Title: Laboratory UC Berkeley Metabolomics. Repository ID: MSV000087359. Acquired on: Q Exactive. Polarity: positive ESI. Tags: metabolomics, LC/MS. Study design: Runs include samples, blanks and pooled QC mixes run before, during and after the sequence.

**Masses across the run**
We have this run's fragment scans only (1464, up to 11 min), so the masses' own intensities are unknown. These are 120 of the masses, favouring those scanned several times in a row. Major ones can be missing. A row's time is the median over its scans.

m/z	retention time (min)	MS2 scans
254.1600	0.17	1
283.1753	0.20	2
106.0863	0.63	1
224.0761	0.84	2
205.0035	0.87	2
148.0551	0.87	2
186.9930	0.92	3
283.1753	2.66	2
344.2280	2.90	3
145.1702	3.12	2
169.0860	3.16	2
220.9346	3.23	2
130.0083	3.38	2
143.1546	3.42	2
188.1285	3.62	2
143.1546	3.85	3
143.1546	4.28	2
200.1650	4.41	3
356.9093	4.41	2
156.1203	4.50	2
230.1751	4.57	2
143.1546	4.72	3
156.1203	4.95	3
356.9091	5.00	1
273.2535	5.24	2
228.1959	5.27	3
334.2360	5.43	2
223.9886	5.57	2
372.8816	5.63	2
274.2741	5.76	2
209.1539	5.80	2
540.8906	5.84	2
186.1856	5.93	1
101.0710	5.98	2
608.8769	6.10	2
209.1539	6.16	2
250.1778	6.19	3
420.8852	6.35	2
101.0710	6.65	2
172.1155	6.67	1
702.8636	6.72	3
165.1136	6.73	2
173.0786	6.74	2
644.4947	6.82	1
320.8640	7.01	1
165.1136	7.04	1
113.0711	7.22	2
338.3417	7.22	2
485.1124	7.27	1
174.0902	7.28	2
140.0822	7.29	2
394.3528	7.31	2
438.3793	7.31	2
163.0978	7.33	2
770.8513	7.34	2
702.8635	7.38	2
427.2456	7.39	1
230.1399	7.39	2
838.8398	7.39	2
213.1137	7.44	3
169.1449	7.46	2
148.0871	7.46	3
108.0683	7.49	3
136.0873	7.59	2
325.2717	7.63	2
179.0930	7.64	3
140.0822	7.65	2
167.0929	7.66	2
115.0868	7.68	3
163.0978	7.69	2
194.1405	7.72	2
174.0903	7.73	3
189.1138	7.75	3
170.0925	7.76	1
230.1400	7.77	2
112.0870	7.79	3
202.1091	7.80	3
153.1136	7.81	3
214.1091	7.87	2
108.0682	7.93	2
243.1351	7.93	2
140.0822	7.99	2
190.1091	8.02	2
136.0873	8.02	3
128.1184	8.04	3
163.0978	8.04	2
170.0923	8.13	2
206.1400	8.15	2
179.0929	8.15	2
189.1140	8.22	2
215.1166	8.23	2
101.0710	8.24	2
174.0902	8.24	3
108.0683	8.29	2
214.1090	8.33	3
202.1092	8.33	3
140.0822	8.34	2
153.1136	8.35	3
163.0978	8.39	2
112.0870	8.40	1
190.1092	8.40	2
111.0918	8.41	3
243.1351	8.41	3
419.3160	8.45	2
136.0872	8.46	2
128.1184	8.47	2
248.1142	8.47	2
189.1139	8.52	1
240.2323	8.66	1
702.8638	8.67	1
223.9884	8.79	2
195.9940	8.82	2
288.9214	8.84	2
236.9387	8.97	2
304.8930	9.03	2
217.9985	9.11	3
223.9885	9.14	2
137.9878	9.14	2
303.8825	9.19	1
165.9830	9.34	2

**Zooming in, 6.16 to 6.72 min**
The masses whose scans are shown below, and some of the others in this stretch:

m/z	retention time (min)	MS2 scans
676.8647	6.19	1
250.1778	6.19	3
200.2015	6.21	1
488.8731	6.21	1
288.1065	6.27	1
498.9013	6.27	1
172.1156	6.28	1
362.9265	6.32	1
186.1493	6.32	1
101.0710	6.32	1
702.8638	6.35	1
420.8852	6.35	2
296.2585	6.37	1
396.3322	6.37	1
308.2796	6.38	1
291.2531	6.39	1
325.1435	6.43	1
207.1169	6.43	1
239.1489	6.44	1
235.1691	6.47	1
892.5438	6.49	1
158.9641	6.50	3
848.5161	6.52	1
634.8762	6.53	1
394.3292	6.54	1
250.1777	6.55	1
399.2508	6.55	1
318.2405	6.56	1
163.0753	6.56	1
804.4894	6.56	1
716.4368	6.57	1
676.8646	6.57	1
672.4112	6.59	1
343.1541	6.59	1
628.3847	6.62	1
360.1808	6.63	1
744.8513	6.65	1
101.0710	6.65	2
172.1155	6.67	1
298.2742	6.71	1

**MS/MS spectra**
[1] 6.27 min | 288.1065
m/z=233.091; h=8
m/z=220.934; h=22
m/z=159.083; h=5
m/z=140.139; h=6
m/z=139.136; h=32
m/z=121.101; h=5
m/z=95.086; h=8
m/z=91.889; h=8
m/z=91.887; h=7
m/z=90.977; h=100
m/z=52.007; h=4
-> By mass alone: 121.101 C9H13+, 95.086 C7H11+. No confident formula. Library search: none.

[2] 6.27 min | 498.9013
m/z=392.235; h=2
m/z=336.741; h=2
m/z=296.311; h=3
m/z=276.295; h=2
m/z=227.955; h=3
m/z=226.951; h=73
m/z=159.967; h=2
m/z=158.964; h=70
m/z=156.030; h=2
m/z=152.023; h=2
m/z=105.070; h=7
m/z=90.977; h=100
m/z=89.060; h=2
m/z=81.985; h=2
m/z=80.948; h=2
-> Likely salt cluster ion. (p = 0.96)

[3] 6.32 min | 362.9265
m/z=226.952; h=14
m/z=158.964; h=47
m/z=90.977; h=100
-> Likely salt cluster ion. (p = 0.94)

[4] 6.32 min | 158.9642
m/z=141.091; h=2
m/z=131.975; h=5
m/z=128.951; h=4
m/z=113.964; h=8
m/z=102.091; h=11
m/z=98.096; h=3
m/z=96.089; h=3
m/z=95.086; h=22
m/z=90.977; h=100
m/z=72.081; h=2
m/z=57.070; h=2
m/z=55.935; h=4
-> Likely salt cluster ion. (p = 0.80)

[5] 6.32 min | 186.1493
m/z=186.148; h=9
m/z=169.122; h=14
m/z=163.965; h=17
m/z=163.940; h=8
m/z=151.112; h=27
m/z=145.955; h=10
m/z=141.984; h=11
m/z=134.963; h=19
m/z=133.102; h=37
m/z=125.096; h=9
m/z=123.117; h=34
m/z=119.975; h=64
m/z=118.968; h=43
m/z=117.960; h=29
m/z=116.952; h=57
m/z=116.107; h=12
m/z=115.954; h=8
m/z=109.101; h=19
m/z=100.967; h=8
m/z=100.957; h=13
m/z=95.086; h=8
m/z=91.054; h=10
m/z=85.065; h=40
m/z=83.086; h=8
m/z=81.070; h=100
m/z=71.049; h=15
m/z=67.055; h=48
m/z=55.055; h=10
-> Losses from the precursor: NH3 to 169.122, H2O + NH3 to 151.112. Ion C10H20NO2+, likely [M+NH4]+ of C10H16O2; structure open. (p = 0.74)

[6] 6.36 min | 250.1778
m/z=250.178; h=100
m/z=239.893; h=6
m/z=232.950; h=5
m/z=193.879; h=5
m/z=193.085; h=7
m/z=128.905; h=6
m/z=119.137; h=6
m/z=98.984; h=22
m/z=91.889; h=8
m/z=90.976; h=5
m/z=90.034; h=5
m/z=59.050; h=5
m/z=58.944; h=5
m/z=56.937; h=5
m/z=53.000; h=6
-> Ion formula probably C13H25NNaO2+. This scan alone may not settle the call.

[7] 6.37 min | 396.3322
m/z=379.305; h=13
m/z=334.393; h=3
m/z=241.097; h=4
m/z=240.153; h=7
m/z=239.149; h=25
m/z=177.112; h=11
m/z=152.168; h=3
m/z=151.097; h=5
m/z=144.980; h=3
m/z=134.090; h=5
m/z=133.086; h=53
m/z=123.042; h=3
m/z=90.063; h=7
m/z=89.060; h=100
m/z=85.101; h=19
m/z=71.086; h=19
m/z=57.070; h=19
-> Losses from the precursor: NH3 to 379.305. Tentatively 2-[2-[2-[2-(2-decoxyethoxy)ethoxy]ethoxy]ethoxy]ethanol, CCCCCCCCCCOCCOCCOCCOCCOCCO or a related isomer (C20H42O6, [M+NH4]+). (p = 0.51) Class: Organooxygen compounds.

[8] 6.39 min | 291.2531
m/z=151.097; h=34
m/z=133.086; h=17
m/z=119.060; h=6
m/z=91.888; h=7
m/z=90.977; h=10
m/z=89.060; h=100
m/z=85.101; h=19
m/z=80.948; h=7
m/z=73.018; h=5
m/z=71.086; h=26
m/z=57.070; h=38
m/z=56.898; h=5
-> Likely 2-[2-(2-decoxyethoxy)ethoxy]ethanol, CCCCCCCCCCOCCOCCOCCO or a close isomer (C16H34O4, [M+H]+). (p = 0.74) Class: Organooxygen compounds.

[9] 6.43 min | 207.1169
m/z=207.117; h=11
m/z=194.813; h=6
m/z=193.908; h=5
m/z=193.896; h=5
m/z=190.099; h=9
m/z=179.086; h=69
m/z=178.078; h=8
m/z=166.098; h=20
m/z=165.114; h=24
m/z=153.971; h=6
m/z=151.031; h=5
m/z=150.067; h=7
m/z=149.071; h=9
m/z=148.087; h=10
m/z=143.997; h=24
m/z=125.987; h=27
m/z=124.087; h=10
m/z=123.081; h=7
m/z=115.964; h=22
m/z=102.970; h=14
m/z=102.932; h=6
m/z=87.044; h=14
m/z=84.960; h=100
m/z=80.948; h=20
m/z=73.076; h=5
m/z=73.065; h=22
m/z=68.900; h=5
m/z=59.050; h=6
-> Losses from the precursor: C2H4 to 179.086. Ion formula probably C16H15+. This spectrum alone may not be enough to confirm it. Some main peaks are unassigned, so the spectrum may be mixed.

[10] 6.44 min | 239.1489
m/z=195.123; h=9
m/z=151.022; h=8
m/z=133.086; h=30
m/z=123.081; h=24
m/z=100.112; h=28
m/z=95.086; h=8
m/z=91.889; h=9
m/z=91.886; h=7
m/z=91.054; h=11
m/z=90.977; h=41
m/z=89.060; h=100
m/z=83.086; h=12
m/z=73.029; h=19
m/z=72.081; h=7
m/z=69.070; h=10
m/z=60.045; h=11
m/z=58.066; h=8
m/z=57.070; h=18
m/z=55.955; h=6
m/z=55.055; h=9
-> Likely pentaethylene glycol, OCCOCCOCCOCCOCCO (C10H22O6, [M+H]+). (p = 0.82). Class: Organooxygen compounds.
Chance of each structure for C10H22O6 [M+H]+: pentaethylene glycol, OCCOCCOCCOCCOCCO 82%; something else 18%

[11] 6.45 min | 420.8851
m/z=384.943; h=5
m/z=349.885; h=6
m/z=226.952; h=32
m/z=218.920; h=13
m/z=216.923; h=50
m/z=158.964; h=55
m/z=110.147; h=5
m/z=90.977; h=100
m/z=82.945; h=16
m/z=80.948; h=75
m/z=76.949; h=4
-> Likely inorganic or metal-containing ion. (p = 0.80)

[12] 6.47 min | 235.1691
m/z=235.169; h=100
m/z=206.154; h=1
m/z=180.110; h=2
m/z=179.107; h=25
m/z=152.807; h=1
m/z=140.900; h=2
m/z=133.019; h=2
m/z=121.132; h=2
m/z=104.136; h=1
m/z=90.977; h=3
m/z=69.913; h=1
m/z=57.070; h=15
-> Losses from the precursor: C4H8 to 179.107. Likely 3,5-Ditert-butyl-4-hydroxybenzaldehyde, CC(C)(C)c1cc(C=O)cc(C(C)(C)C)c1O (C15H22O2, [M+H]+). This scan alone may not settle the call. (p = 0.80).
Chance of each structure for C15H22O2 [M+H]+: 3,5-Ditert-butyl-4-hydroxybenzaldehyde, CC(C)(C)c1cc(C=O)cc(C(C)(C)C)c1O 80%; 3,5-Di-tert-butylsalicylaldehyde, CC(C)(C)c1cc(C=O)c(O)c(C(C)(C)C)c1 7%; something else 13%

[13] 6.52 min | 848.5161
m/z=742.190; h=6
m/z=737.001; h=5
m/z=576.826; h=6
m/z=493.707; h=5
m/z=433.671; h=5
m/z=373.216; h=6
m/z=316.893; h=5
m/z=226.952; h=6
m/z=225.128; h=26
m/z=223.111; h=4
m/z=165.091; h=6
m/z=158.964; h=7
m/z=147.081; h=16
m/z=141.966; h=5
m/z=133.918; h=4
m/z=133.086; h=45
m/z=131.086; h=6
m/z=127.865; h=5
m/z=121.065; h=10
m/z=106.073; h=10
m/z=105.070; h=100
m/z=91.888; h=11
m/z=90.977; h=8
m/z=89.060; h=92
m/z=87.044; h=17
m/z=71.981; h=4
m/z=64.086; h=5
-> Ion formula probably C46H74NO13+. (p = 0.84).
Chance of each structure for C46H70O13 [M+NH4]+: CC(OCCOCCOCCOCCOCCOCCOCCOCCOCCOCCOCCOCCOc1ccc(C(C)c2ccccc2)cc1)c1ccccc1 (in silico) 11%; something else 89%

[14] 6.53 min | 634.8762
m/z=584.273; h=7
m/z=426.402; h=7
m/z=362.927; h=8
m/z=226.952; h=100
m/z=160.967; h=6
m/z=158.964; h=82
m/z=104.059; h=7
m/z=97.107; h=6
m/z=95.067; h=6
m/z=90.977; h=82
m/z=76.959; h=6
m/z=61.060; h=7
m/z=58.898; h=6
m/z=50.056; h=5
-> Likely salt cluster ion. (p = 0.80)

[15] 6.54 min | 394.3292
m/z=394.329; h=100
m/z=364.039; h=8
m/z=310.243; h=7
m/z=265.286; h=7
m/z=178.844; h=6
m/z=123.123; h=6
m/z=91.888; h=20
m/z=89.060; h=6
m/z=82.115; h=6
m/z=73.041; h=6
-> Losses from the precursor: C5H7NO3 to 265.286. Composition C22H45NNaO3+; not identified further. This ion alone may not settle the call.

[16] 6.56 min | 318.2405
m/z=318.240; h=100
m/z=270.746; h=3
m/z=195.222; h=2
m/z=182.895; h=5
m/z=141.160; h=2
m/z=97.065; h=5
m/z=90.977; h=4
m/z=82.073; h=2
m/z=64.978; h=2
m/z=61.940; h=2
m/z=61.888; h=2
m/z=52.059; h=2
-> Ion formula probably C18H33NNaO2+. This ion alone may not settle the call.

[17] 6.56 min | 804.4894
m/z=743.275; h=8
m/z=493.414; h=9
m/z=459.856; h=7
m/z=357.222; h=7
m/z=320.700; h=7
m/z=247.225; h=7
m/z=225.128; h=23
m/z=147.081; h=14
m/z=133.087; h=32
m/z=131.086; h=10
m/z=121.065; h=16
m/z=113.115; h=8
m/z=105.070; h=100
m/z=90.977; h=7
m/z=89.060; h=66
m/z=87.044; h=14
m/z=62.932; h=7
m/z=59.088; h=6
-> Ion formula probably C44H70NO12+. (p = 0.76)

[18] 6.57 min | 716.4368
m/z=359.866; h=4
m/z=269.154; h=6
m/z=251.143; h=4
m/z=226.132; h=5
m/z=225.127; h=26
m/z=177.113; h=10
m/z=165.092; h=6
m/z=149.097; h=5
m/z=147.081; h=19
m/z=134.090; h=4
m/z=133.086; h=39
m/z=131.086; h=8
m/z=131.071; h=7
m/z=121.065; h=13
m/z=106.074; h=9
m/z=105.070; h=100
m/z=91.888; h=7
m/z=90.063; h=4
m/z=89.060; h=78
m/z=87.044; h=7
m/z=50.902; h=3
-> Ion formula probably C40H62NO10+. (p = 0.57)

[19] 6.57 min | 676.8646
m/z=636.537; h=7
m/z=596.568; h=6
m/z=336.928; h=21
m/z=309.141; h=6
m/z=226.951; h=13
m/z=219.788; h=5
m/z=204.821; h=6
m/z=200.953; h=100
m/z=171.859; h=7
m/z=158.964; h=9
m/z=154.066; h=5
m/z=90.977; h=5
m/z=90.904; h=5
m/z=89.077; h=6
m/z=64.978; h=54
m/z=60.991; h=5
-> Likely inorganic or metal-containing ion. (p = 0.80)

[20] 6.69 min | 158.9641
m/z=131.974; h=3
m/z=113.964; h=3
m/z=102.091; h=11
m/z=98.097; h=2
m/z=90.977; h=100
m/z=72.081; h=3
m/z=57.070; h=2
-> Likely salt cluster ion. (p = 0.80)

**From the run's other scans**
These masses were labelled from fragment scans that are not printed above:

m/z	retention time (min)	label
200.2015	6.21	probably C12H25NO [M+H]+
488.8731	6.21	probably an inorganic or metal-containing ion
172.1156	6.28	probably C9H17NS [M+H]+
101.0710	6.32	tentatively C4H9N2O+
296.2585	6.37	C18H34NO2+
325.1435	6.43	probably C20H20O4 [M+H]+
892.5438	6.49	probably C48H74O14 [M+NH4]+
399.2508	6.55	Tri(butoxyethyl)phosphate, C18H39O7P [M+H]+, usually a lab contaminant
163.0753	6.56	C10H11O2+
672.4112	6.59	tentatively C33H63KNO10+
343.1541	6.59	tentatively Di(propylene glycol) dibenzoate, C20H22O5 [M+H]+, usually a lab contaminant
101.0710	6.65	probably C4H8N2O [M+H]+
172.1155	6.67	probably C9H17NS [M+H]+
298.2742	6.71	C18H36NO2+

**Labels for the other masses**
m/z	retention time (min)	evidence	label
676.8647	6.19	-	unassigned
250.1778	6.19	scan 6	tentatively C13H25NNaO2+
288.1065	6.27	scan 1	unassigned
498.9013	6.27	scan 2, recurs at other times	probably a salt cluster ion (perhaps background, or a peak's tail)
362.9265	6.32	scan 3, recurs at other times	probably a salt cluster ion (perhaps background, or a peak's tail)
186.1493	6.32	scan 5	probably C10H16O2 [M+NH4]+
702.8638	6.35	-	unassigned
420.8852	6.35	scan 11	probably an inorganic or metal-containing ion
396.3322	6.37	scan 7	tentatively 2-[2-[2-[2-(2-decoxyethoxy)ethoxy]ethoxy]ethoxy]ethanol or an isomer, C20H42O6 [M+NH4]+, usually a lab contaminant
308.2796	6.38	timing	probably [M+NH4]+ of the molecule that gives 291.2531 (likely 2-[2-(2-decoxyethoxy)ethoxy]ethanol or an isomer), usually a lab contaminant
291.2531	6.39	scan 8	likely 2-[2-(2-decoxyethoxy)ethoxy]ethanol or an isomer, C16H34O4 [M+H]+, usually a lab contaminant
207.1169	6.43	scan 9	tentatively C16H15+ (the spectrum may be mixed)
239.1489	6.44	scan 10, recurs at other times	likely pentaethylene glycol, C10H22O6 [M+H]+, usually a lab contaminant (perhaps background, or a peak's tail)
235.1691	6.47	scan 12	likely 3,5-Ditert-butyl-4-hydroxybenzaldehyde, C15H22O2 [M+H]+, usually a lab contaminant
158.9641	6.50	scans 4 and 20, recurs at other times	probably a salt cluster ion (perhaps background, or a peak's tail)
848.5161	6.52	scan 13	tentatively C46H74NO13+
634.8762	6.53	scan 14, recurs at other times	probably a salt cluster ion (perhaps background, or a peak's tail)
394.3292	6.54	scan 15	probably C22H45NNaO3+
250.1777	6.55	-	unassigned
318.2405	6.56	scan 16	tentatively C18H33NNaO2+
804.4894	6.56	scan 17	tentatively C44H70NO12+
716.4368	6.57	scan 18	tentatively C40H62NO10+
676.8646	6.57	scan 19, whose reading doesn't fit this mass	unassigned
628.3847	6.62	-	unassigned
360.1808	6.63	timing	probably [M+NH4]+ of the molecule that gives 343.1541 (tentatively Di(propylene glycol) dibenzoate), usually a lab contaminant
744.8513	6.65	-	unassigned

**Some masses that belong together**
- At 6.39 min, 2 masses probably come from one molecule, likely 2-[2-(2-decoxyethoxy)ethoxy]ethanol or an isomer (C16H34O4), usually a lab contaminant: 291.2531 [M+H]+ and 308.2796 [M+NH4]+.
- At 6.59 min, 2 masses probably come from one molecule, tentatively Di(propylene glycol) dibenzoate (C20H22O5), usually a lab contaminant: 343.1541 [M+H]+ and 360.1808 [M+NH4]+.